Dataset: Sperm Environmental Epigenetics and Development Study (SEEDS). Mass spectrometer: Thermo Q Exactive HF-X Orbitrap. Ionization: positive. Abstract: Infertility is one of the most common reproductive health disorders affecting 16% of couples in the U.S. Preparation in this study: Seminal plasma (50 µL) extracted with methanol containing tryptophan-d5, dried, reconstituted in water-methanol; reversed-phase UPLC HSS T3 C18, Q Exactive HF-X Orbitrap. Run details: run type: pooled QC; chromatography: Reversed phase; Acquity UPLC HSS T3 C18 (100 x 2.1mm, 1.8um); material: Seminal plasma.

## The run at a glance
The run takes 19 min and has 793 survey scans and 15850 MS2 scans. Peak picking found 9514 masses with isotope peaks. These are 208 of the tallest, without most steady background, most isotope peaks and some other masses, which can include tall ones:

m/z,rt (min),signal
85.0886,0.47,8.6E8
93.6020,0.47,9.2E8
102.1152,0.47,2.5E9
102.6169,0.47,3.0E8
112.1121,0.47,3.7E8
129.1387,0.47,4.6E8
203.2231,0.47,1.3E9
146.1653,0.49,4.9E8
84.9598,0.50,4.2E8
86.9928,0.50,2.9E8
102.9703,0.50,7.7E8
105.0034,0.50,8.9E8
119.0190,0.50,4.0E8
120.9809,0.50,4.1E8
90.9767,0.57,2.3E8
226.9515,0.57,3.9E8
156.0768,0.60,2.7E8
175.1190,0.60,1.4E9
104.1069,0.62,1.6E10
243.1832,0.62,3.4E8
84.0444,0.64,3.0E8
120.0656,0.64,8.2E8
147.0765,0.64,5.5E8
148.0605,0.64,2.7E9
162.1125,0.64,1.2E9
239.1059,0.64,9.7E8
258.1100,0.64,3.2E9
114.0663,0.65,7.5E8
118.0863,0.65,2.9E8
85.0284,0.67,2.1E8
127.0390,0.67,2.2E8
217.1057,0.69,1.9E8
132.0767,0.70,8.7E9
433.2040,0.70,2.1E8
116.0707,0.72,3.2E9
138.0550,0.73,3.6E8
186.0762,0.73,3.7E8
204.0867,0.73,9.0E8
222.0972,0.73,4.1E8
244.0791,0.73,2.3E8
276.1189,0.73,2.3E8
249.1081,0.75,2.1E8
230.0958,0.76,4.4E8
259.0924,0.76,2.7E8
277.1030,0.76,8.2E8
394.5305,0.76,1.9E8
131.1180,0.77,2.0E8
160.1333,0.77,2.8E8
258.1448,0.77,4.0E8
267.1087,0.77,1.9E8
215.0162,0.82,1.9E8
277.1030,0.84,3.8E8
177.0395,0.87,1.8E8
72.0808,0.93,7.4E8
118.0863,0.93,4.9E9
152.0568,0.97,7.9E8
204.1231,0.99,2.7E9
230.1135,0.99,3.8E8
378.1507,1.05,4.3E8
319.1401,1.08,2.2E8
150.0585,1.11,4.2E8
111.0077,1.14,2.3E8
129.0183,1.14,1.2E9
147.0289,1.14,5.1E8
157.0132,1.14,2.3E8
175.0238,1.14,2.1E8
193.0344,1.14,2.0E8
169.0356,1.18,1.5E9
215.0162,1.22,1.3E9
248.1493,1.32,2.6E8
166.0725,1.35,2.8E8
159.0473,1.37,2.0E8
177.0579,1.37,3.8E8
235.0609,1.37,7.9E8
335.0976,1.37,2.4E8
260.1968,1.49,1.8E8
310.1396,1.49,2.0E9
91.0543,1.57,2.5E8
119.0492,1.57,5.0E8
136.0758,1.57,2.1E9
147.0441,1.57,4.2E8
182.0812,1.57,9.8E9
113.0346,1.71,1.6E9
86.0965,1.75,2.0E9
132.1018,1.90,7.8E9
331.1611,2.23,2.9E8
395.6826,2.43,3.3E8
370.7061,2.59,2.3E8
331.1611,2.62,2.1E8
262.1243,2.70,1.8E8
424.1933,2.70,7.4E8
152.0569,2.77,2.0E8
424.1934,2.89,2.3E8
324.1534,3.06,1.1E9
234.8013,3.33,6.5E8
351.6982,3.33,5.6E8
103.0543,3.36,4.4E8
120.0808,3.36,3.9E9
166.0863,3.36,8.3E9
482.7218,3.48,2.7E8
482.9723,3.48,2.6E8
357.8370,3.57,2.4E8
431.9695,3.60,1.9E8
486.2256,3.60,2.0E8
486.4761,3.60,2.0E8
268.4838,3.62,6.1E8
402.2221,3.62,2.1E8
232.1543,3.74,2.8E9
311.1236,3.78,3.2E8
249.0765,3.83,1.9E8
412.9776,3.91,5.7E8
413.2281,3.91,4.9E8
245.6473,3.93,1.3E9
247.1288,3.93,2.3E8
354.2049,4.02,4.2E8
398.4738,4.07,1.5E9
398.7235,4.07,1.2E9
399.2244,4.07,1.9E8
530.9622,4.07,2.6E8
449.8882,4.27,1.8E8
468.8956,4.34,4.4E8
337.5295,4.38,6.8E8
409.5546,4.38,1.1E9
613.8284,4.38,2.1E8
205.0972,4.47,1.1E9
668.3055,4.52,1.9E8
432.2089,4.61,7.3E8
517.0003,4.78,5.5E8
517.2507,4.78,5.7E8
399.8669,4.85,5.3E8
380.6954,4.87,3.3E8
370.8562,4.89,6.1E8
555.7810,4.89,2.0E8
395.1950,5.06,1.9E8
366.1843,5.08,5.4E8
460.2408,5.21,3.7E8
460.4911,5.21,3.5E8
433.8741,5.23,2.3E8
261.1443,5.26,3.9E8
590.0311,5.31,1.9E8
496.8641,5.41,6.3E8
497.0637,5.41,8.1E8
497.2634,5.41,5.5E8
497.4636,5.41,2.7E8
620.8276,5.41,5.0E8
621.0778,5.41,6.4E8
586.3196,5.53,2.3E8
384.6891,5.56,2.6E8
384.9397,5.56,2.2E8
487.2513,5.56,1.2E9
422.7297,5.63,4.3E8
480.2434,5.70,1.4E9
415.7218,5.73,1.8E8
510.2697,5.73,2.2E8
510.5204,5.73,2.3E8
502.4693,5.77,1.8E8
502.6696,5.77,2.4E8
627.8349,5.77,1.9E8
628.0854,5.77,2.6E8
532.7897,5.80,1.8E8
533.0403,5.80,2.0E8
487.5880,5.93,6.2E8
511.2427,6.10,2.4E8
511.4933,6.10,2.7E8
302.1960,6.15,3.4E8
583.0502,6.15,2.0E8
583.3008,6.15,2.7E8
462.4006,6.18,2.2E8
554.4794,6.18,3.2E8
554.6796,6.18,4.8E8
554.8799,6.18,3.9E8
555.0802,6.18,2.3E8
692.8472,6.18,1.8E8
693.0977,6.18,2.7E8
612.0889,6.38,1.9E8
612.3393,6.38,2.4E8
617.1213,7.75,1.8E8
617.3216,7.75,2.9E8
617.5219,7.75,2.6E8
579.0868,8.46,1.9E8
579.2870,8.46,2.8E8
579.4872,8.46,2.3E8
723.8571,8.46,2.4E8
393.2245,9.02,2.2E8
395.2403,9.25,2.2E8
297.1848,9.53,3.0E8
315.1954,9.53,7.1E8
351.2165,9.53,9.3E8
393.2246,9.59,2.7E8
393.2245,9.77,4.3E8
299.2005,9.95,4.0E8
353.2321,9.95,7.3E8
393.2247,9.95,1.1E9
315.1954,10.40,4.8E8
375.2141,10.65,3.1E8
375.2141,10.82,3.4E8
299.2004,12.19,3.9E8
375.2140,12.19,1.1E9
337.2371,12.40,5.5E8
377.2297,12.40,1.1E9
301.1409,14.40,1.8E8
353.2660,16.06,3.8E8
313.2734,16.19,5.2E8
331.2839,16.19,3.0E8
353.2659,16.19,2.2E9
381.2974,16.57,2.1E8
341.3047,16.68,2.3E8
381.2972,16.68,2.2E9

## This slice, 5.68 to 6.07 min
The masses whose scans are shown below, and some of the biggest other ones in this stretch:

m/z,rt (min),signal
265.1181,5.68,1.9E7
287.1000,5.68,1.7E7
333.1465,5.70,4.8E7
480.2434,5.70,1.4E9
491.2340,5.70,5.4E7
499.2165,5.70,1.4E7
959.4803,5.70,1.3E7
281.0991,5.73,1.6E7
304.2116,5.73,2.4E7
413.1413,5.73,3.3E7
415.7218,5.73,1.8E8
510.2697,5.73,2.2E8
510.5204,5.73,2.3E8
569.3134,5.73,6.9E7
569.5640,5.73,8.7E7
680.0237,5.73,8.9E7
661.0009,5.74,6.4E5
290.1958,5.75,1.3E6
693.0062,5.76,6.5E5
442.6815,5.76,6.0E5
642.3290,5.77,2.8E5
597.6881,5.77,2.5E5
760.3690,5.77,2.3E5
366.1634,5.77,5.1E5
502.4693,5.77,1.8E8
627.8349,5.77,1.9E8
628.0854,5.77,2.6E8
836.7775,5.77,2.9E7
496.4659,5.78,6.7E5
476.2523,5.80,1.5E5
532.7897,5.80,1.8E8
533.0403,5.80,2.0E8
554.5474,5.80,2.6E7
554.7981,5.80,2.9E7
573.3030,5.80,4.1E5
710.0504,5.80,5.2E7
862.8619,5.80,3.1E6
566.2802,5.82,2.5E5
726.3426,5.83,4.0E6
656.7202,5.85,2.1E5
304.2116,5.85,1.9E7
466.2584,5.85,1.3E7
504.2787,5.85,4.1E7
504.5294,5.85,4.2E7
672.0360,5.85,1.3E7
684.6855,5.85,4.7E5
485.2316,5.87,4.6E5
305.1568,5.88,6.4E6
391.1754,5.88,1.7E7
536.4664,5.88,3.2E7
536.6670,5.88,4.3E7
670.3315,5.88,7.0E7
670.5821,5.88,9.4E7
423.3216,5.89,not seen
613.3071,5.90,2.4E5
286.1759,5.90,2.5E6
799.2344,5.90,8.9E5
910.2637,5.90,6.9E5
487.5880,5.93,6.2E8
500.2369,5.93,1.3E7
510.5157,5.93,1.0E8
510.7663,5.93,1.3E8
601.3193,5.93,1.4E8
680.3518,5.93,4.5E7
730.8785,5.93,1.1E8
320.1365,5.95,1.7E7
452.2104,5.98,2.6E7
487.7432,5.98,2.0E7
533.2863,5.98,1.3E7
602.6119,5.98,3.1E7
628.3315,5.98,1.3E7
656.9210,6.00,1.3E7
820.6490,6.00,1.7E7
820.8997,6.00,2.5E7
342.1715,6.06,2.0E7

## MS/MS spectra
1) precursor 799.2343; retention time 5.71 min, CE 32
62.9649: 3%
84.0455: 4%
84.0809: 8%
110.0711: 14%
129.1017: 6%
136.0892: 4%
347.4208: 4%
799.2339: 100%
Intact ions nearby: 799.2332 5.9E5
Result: Small ions: 110.0711 C5H8N3+, 84.0809 C5H10N+.

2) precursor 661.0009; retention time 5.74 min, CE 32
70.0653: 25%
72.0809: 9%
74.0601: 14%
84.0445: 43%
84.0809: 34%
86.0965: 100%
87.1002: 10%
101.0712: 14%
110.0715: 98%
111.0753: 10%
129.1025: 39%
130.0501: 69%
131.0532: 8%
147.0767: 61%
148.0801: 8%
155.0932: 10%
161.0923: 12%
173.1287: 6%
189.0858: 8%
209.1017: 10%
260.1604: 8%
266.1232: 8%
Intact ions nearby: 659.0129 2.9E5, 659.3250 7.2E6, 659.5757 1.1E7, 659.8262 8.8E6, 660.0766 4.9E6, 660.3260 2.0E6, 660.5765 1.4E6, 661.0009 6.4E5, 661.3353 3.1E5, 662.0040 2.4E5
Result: Small ions: 173.1287 C8H17N2O2+, 161.0923 C6H13N2O3+, 155.0932 C6H11N4O+, 147.0767 C5H11N2O3+, 130.0501 C5H8NO3+, 129.1025 C6H13N2O+, 110.0715 C5H8N3+, 101.0712 C4H9N2O+, 86.0965 C5H12N+, 84.0809 C5H10N+, 84.0445 C4H6NO+, 74.0601 C3H8NO+, 72.0809 C4H10N+, 70.0653 C4H8N+. The spectrum may be mixed.

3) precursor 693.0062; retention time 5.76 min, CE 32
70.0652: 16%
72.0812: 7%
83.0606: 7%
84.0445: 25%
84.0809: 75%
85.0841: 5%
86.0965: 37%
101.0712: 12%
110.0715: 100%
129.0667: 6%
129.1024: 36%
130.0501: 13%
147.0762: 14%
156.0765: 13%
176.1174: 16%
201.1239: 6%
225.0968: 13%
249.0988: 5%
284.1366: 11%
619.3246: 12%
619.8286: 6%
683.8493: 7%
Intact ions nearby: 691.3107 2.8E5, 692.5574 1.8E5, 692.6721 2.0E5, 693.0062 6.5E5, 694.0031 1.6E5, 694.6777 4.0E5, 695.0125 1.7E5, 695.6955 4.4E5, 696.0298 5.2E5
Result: Small ions: 156.0765 C6H10N3O2+, 147.0762 C5H11N2O3+, 130.0501 C5H8NO3+, 129.1024 C6H13N2O+, 110.0715 C5H8N3+, 101.0712 C4H9N2O+, 86.0965 C5H12N+, 84.0809 C5H10N+, 84.0445 C4H6NO+, 83.0606 C4H7N2+, 72.0812 C4H10N+, 70.0652 C4H8N+.

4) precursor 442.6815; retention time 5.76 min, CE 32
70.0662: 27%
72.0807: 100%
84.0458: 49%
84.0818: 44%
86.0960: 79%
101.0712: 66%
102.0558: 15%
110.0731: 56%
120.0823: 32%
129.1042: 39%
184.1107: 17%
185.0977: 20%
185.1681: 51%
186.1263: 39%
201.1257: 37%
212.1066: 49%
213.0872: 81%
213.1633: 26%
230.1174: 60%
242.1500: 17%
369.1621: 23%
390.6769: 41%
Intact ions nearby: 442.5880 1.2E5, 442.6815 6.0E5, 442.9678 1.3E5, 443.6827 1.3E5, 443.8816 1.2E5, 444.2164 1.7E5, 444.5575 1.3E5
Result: Small ions: 101.0712 C4H9N2O+, 86.0960 C5H12N+, 72.0807 C4H10N+.

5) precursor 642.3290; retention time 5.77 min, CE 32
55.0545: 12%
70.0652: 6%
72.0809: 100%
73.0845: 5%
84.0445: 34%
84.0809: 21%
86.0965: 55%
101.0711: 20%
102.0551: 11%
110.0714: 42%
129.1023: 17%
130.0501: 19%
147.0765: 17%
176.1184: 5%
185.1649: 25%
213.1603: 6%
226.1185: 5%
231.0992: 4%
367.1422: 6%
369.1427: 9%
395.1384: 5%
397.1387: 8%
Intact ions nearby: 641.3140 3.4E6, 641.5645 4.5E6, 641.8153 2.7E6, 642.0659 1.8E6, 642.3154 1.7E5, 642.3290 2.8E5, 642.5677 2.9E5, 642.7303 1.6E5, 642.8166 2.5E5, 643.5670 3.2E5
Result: Best ion formula, uncertain: C36H44N5O6+. The spectrum may be mixed.
Fragment ions:
- 55.0545 C4H7+
- 70.0652 C4H8N+
- 72.0809 C4H10N+
- 84.0445 C4H6NO+
- 84.0809 C5H10N+
- 86.0965 C5H12N+
- 101.0711 C4H9N2O+
- 102.0551 C4H8NO2+
- 110.0714 C5H8N3+
- 129.1023 C6H13N2O+
- 130.0501 C5H8NO3+
- 147.0765 C5H11N2O3+
- 176.1184 C10H14N3+
- 185.1649 C10H21N2O+
- 213.1603 C11H21N2O2+
- 226.1185 C10H16N3O3+
- 395.1384 C25H19N2O3+
- 397.1387 C21H21N2O6+

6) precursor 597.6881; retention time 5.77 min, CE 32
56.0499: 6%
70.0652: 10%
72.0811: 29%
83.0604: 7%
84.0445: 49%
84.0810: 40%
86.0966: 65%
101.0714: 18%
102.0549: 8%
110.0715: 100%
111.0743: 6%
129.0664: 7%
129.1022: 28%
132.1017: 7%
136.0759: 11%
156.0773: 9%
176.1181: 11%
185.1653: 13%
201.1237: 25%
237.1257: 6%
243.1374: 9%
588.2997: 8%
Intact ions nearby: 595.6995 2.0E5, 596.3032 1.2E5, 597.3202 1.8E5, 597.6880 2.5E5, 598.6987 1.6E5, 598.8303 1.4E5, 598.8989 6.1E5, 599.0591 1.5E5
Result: Small ions: 156.0773 C6H10N3O2+, 136.0759 C8H10NO+, 132.1017 C6H14NO2+, 129.1022 C6H13N2O+, 129.0664 C5H9N2O2+, 110.0715 C5H8N3+, 102.0549 C4H8NO2+, 101.0714 C4H9N2O+, 86.0966 C5H12N+, 84.0810 C5H10N+, 84.0445 C4H6NO+, 83.0604 C4H7N2+, 72.0811 C4H10N+, 70.0652 C4H8N+, 56.0499 C3H6N+.

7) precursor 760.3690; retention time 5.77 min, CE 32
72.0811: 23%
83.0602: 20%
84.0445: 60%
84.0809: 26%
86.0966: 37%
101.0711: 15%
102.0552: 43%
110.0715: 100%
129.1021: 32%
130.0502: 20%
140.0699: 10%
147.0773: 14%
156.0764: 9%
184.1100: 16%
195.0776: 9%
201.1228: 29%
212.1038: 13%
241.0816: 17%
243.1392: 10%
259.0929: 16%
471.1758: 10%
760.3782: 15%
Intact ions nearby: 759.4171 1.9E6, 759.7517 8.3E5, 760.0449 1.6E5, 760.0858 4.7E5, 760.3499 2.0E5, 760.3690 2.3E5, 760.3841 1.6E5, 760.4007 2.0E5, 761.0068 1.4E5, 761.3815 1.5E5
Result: Small ions: 156.0764 C6H10N3O2+, 130.0502 C5H8NO3+, 129.1021 C6H13N2O+, 110.0715 C5H8N3+, 102.0552 C4H8NO2+, 101.0711 C4H9N2O+, 86.0966 C5H12N+, 84.0809 C5H10N+, 84.0445 C4H6NO+, 83.0602 C4H7N2+, 72.0811 C4H10N+. The spectrum may be mixed.

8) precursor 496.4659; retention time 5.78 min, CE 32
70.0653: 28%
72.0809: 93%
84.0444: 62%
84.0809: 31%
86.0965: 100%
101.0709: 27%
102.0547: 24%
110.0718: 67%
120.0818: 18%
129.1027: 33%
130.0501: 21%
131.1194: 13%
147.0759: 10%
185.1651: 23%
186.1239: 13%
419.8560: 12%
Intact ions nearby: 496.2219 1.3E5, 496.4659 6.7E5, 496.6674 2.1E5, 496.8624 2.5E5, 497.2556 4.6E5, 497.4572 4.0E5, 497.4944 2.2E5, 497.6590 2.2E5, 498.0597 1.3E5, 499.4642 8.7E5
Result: Small ions: 130.0501 C5H8NO3+, 129.1027 C6H13N2O+, 110.0718 C5H8N3+, 102.0547 C4H8NO2+, 101.0709 C4H9N2O+, 86.0965 C5H12N+, 84.0809 C5H10N+, 84.0444 C4H6NO+, 72.0809 C4H10N+, 70.0653 C4H8N+.

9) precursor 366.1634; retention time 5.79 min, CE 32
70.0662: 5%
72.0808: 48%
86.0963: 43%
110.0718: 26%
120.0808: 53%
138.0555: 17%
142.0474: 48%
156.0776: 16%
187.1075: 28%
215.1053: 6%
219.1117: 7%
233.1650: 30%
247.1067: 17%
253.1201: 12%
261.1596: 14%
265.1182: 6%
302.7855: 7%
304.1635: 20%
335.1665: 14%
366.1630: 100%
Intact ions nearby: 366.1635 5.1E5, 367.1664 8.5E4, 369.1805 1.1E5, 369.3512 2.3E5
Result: C15H25N3NaO6+; most likely C15H25N3O6 as [M+Na]+. No structure assigned. This scan alone may not settle the call.
Fragment ions:
- 70.0662 C4H8N+
- 72.0808 C4H10N+
- 86.0963 C5H12N+
- 110.0718 C5H8N3+
- 120.0808 C8H10N+
- 138.0555 C7H8NO2+
- 142.0474 C4H9NNaO3+
- 187.1075 C8H15N2O3+ (C7H10NNaO3 lost)
- 233.1650 C14H21N2O+ (CH4NNaO5 lost)
- 265.1182 C13H17N2O4+
- 304.1635 C14H23N3NaO3+ (CH2O3 lost)
- 366.1630 C15H25N3NaO6+ precursor

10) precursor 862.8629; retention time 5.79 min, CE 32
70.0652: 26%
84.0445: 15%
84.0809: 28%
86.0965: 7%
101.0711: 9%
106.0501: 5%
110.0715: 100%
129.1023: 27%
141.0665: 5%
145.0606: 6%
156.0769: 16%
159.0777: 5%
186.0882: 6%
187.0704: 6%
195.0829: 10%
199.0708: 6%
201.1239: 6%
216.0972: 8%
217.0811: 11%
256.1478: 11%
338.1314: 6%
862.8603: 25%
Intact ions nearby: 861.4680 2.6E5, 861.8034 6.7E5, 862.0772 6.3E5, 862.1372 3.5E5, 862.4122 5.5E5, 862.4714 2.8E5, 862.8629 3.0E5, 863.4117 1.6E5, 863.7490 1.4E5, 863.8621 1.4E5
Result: Small ions: 156.0769 C6H10N3O2+, 145.0606 C5H9N2O3+, 141.0665 C6H9N2O2+, 129.1023 C6H13N2O+, 110.0715 C5H8N3+, 101.0711 C4H9N2O+, 86.0965 C5H12N+, 84.0809 C5H10N+, 84.0445 C4H6NO+, 70.0652 C4H8N+. The spectrum may be mixed.

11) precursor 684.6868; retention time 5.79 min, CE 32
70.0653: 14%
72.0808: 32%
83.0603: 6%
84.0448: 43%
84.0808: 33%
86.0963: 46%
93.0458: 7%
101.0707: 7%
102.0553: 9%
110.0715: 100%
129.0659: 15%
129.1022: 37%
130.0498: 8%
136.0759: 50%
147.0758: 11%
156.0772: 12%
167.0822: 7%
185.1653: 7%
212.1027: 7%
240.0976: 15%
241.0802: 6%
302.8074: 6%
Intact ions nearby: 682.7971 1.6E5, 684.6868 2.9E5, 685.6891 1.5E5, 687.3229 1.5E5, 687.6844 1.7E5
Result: Small ions: 167.0822 C8H11N2O2+, 156.0772 C6H10N3O2+, 136.0759 C8H10NO+, 130.0498 C5H8NO3+, 129.1022 C6H13N2O+, 129.0659 C5H9N2O2+, 110.0715 C5H8N3+, 102.0553 C4H8NO2+, 101.0707 C4H9N2O+, 86.0963 C5H12N+, 84.0808 C5H10N+, 84.0448 C4H6NO+, 83.0603 C4H7N2+, 72.0808 C4H10N+, 70.0653 C4H8N+.

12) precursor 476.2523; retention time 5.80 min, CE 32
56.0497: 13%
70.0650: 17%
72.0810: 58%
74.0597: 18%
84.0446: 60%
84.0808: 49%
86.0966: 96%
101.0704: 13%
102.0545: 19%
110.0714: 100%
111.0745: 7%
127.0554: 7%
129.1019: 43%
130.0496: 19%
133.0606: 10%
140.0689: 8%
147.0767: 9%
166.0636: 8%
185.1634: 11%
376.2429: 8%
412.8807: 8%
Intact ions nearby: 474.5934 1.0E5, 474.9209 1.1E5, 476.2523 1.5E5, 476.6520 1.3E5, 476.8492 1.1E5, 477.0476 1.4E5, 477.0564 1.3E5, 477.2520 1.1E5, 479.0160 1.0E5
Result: Small ions: 147.0767 C5H11N2O3+, 130.0496 C5H8NO3+, 110.0714 C5H8N3+, 102.0545 C4H8NO2+, 86.0966 C5H12N+, 84.0808 C5H10N+, 84.0446 C4H6NO+, 74.0597 C3H8NO+, 72.0810 C4H10N+, 70.0650 C4H8N+, 56.0497 C3H6N+. The spectrum may be mixed.

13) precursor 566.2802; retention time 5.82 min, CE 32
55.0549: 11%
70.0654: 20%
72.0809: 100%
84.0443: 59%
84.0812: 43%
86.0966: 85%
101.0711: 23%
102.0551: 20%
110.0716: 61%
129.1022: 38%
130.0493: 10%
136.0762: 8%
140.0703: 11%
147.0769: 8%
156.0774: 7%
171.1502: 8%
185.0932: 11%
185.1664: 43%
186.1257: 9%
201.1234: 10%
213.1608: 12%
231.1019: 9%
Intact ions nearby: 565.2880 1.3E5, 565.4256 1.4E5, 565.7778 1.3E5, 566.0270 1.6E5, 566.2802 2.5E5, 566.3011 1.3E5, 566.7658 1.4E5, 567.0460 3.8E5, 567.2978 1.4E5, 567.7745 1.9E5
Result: Small ions: 156.0774 C6H10N3O2+, 147.0769 C5H11N2O3+, 140.0703 C7H10NO2+, 136.0762 C8H10NO+, 129.1022 C6H13N2O+, 110.0716 C5H8N3+, 102.0551 C4H8NO2+, 101.0711 C4H9N2O+, 86.0966 C5H12N+, 84.0812 C5H10N+, 84.0443 C4H6NO+, 72.0809 C4H10N+, 70.0654 C4H8N+. The spectrum may be mixed.

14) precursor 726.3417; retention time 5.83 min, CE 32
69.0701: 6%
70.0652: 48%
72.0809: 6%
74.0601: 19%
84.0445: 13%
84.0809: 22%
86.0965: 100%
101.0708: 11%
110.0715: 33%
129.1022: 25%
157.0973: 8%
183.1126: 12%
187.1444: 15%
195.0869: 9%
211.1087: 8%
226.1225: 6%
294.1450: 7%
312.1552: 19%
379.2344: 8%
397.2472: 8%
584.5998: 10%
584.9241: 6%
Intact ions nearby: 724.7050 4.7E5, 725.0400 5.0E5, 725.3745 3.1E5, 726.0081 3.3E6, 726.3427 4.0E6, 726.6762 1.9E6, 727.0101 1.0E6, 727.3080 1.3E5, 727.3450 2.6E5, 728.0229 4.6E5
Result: Small ions: 157.0973 C7H13N2O2+, 129.1022 C6H13N2O+, 110.0715 C5H8N3+, 101.0708 C4H9N2O+, 86.0965 C5H12N+, 84.0809 C5H10N+, 84.0445 C4H6NO+, 74.0601 C3H8NO+, 72.0809 C4H10N+, 70.0652 C4H8N+, 69.0701 C5H9+. The spectrum may be mixed.

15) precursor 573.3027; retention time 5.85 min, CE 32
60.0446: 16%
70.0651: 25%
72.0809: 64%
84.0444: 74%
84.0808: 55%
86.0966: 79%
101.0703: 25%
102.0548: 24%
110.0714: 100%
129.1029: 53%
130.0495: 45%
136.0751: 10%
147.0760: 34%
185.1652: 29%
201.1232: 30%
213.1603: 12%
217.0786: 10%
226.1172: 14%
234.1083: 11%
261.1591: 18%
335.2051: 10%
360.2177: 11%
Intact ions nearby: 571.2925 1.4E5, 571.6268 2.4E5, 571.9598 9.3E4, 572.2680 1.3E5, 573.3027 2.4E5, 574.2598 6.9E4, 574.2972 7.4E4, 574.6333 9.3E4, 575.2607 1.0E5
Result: Small ions: 147.0760 C5H11N2O3+, 130.0495 C5H8NO3+, 129.1029 C6H13N2O+, 110.0714 C5H8N3+, 102.0548 C4H8NO2+, 86.0966 C5H12N+, 84.0808 C5H10N+, 84.0444 C4H6NO+, 72.0809 C4H10N+, 70.0651 C4H8N+, 60.0446 C2H6NO+.

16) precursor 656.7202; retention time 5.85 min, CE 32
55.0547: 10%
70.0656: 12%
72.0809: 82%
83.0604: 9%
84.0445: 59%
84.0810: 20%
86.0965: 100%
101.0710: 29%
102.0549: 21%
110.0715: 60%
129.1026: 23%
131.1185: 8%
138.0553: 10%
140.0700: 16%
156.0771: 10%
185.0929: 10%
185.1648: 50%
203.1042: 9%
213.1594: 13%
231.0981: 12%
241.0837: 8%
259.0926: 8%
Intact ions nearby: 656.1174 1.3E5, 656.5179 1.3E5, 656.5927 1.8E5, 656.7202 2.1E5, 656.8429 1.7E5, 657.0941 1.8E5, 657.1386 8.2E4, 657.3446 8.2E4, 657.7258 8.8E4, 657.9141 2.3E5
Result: Small ions: 156.0771 C6H10N3O2+, 138.0553 C7H8NO2+, 131.1185 C6H15N2O+, 129.1026 C6H13N2O+, 110.0715 C5H8N3+, 102.0549 C4H8NO2+, 101.0710 C4H9N2O+, 86.0965 C5H12N+, 84.0810 C5H10N+, 84.0445 C4H6NO+, 83.0604 C4H7N2+, 72.0809 C4H10N+, 70.0656 C4H8N+, 55.0547 C4H7+. The spectrum may be mixed.

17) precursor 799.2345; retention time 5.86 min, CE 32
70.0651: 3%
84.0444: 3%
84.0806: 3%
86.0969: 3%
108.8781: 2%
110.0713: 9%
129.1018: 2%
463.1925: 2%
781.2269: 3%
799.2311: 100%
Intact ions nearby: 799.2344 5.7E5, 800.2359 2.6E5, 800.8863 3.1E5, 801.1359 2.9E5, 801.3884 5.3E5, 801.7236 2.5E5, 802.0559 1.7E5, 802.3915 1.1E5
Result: Small ions: 110.0713 C5H8N3+, 86.0969 C5H12N+, 84.0806 C5H10N+, 84.0444 C4H6NO+, 70.0651 C4H8N+.

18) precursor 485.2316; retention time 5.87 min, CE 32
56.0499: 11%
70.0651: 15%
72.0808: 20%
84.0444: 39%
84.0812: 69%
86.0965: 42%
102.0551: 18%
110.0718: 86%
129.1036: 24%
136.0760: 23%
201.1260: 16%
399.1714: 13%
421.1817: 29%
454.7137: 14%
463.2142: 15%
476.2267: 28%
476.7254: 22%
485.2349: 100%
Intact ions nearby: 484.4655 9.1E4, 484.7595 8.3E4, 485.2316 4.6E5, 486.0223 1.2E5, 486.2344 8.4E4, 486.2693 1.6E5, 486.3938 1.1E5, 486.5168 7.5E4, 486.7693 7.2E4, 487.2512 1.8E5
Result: Small ions: 136.0760 C8H10NO+, 110.0718 C5H8N3+, 102.0551 C4H8NO2+, 86.0965 C5H12N+, 84.0812 C5H10N+, 84.0444 C4H6NO+, 72.0808 C4H10N+, 70.0651 C4H8N+, 56.0499 C3H6N+.

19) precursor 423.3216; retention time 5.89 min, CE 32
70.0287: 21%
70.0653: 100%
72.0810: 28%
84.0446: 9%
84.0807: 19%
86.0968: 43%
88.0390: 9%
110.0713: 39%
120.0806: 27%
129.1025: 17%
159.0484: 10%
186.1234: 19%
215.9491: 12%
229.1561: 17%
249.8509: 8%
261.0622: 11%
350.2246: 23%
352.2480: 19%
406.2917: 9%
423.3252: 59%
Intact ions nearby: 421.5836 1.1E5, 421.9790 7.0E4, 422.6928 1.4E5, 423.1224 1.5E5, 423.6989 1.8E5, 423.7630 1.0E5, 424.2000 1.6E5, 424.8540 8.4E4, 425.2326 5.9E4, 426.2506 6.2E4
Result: Small ions: 129.1025 C6H13N2O+, 120.0806 C8H10N+, 110.0713 C5H8N3+, 88.0390 C3H6NO2+, 86.0968 C5H12N+, 84.0807 C5H10N+, 84.0446 C4H6NO+, 72.0810 C4H10N+, 70.0653 C4H8N+, 70.0287 C3H4NO+.

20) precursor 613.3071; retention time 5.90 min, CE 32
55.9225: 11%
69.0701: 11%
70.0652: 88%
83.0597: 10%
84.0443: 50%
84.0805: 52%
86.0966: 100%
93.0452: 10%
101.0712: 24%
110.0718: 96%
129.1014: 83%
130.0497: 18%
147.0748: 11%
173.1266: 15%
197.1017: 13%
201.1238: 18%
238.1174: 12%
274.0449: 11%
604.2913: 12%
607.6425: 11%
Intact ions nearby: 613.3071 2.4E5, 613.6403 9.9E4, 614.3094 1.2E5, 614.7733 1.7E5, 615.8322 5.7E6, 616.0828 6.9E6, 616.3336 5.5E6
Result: Small ions: 130.0497 C5H8NO3+, 110.0718 C5H8N3+, 101.0712 C4H9N2O+, 93.0452 C5H5N2+, 86.0966 C5H12N+, 84.0805 C5H10N+, 84.0443 C4H6NO+, 70.0652 C4H8N+, 69.0701 C5H9+.

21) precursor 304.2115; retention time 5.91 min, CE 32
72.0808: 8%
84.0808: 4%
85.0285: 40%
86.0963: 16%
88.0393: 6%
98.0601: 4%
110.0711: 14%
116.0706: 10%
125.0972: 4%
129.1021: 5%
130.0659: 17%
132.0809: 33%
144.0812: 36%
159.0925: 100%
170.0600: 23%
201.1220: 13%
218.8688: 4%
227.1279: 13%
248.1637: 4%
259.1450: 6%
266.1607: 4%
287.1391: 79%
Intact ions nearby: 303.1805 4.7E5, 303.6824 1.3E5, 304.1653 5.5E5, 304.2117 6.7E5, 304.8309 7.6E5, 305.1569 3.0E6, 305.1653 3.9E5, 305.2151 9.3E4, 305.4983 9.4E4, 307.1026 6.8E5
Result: Composition C15H30NO5+; not identified further. This scan alone may not settle the call. Much of the strong signal is not assigned to this ion. The spectrum may be mixed.

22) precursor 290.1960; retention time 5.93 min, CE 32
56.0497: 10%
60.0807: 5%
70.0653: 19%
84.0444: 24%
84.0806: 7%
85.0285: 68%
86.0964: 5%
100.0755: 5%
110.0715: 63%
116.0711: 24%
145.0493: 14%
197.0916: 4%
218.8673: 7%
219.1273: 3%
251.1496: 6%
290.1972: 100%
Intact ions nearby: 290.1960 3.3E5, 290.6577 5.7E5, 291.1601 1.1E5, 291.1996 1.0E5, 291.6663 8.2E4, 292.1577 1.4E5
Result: A weak lead: CAR 7:0;O, C14H27NO5, [M+H]+. The spectrum may be mixed.
Fragment ions:
- 56.0497 C3H6N+
- 60.0807 C3H10N+
- 70.0653 C4H8N+
- 84.0444 C4H6NO+
- 84.0806 C5H10N+
- 85.0285 C4H5O2+
- 86.0964 C5H12N+
- 100.0755 C5H10NO+ (C9H18O4 lost)
- 116.0711 C5H10NO2+ (C9H18O3 lost)
- 145.0493 C6H9O4+ (C8H19NO lost)
- 290.1972 C14H28NO5+ precursor

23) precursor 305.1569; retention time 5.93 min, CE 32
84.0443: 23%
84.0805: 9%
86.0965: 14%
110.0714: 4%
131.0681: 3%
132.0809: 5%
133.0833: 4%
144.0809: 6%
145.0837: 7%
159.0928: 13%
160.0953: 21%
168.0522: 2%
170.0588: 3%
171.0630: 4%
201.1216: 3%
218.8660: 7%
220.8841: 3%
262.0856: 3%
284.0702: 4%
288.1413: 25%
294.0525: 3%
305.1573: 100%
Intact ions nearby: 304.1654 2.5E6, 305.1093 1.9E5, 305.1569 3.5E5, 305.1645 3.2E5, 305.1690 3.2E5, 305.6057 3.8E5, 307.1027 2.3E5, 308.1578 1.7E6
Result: Small ions: 132.0809 C9H10N+, 110.0714 C5H8N3+, 86.0965 C5H12N+, 84.0805 C5H10N+, 84.0443 C4H6NO+. The spectrum may be mixed.

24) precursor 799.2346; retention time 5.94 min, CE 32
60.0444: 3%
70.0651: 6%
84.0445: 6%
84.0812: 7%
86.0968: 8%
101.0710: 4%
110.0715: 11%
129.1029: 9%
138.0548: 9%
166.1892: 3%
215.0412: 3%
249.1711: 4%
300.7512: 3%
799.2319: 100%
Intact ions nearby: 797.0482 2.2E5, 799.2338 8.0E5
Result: Small ions: 138.0548 C7H8NO2+, 129.1029 C6H13N2O+, 110.0715 C5H8N3+, 101.0710 C4H9N2O+, 86.0968 C5H12N+, 84.0812 C5H10N+, 84.0445 C4H6NO+, 70.0651 C4H8N+, 60.0444 C2H6NO+.

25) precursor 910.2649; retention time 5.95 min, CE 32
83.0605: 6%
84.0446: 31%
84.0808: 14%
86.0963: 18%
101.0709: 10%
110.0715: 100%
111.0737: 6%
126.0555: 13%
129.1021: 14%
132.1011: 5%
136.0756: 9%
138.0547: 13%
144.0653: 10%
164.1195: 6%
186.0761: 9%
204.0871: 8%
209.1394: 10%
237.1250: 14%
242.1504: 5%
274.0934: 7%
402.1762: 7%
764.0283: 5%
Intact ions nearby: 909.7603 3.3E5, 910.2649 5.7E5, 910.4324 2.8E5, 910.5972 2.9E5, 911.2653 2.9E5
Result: Small ions: 144.0653 C6H10NO3+, 138.0547 C7H8NO2+, 136.0756 C8H10NO+, 129.1021 C6H13N2O+, 126.0555 C6H8NO2+, 110.0715 C5H8N3+, 101.0709 C4H9N2O+, 86.0963 C5H12N+, 84.0808 C5H10N+, 84.0446 C4H6NO+, 83.0605 C4H7N2+. The spectrum may be mixed.

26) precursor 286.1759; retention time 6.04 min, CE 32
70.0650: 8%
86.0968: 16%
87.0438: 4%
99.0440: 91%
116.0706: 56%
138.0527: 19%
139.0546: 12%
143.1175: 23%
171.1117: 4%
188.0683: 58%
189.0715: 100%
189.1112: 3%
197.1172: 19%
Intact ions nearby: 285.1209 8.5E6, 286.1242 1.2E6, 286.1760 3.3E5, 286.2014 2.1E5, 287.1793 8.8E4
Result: C13H24N3O4+; most likely C13H23N3O4 as [M+H]+. No structure assigned. The spectrum may be mixed.
Possible structures for C13H23N3O4 [M+H]+ (probability):
- Gly-Ile-Pro, CCC(C)C(NC(=O)CN)C(=O)N1CCCC1C(=O)O: 0.07
- Gly-Leu-Pro, CC(C)CC(NC(=O)CN)C(=O)N1CCCC1C(=O)O: 0.06
- CC(C)CC(N)C(=O)NCC(=O)N1CCCC1C(=O)O: 0.05
- something else: 0.82
Fragment ions:
- 70.0650 C4H8N+
- 86.0968 C5H12N+
- 99.0440 C5H7O2+ (C8H17N3O2 lost)
- 116.0706 C5H10NO2+ (C8H14N2O2 lost)
- 139.0546 C11H7+
- 143.1175 C7H15N2O+ (C6H9NO3 lost)
- 197.1172 C11H17O3+ (C2H7N3O lost)

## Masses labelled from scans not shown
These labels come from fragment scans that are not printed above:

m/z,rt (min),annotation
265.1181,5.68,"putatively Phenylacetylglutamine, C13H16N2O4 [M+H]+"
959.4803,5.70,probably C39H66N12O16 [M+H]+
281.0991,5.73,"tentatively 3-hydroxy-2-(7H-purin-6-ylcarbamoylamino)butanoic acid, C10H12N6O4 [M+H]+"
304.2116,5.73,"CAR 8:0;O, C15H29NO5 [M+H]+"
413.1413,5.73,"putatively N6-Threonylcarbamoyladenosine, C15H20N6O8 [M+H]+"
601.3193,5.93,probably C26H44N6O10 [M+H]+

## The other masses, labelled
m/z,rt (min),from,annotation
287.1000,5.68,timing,probably [M+Na]+ of the molecule that gives 265.1181 (putatively Phenylacetylglutamine)
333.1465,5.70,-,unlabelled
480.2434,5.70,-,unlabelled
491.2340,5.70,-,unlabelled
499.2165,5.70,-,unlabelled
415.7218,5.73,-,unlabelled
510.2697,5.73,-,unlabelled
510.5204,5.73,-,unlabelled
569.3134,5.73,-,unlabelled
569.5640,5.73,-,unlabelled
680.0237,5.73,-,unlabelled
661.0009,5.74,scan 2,unlabelled
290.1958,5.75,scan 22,"tentatively CAR 7:0;O, C14H27NO5 [M+H]+ (the spectrum may be mixed)"
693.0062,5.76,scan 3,unlabelled
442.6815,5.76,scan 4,unlabelled
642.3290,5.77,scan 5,tentatively C36H44N5O6+ (the spectrum may be mixed)
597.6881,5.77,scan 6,unlabelled
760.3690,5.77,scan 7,unlabelled
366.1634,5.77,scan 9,probably C15H25N3O6 [M+Na]+
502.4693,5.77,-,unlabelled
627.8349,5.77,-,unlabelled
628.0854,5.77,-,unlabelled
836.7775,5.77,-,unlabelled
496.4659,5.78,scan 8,unlabelled
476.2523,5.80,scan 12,unlabelled
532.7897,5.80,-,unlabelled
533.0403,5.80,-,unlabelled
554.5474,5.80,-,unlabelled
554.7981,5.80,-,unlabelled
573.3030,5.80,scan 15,unlabelled
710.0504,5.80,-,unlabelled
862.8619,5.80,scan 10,unlabelled
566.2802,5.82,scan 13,unlabelled
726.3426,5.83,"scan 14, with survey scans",probably an isotope peak of 726.0080
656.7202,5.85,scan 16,unlabelled
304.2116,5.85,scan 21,probably C15H30NO5+ (the spectrum may be mixed)
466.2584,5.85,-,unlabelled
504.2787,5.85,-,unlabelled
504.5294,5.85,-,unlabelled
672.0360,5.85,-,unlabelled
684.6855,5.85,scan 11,unlabelled
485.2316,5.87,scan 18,unlabelled
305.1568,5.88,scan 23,unlabelled
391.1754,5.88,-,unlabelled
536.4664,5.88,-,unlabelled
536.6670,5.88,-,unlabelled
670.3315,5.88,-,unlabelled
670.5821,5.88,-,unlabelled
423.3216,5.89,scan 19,unlabelled
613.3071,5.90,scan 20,unlabelled
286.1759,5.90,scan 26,probably C13H23N3O4 [M+H]+ (the spectrum may be mixed)
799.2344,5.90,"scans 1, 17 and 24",unlabelled
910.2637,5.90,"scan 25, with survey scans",probably an isotope peak of 909.7619
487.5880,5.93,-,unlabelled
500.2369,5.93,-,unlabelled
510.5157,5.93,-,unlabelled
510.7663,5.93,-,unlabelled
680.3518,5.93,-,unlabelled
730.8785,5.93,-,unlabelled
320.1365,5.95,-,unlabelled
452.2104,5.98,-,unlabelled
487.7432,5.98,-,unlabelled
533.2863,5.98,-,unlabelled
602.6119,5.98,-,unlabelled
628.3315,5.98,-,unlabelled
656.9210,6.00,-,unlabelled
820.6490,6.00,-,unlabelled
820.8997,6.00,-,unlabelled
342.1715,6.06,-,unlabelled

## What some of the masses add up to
- At 5.68 min, 2 masses probably come from one molecule, putatively Phenylacetylglutamine (C13H16N2O4): 265.1181 [M+H]+ and 287.1000 [M+Na]+.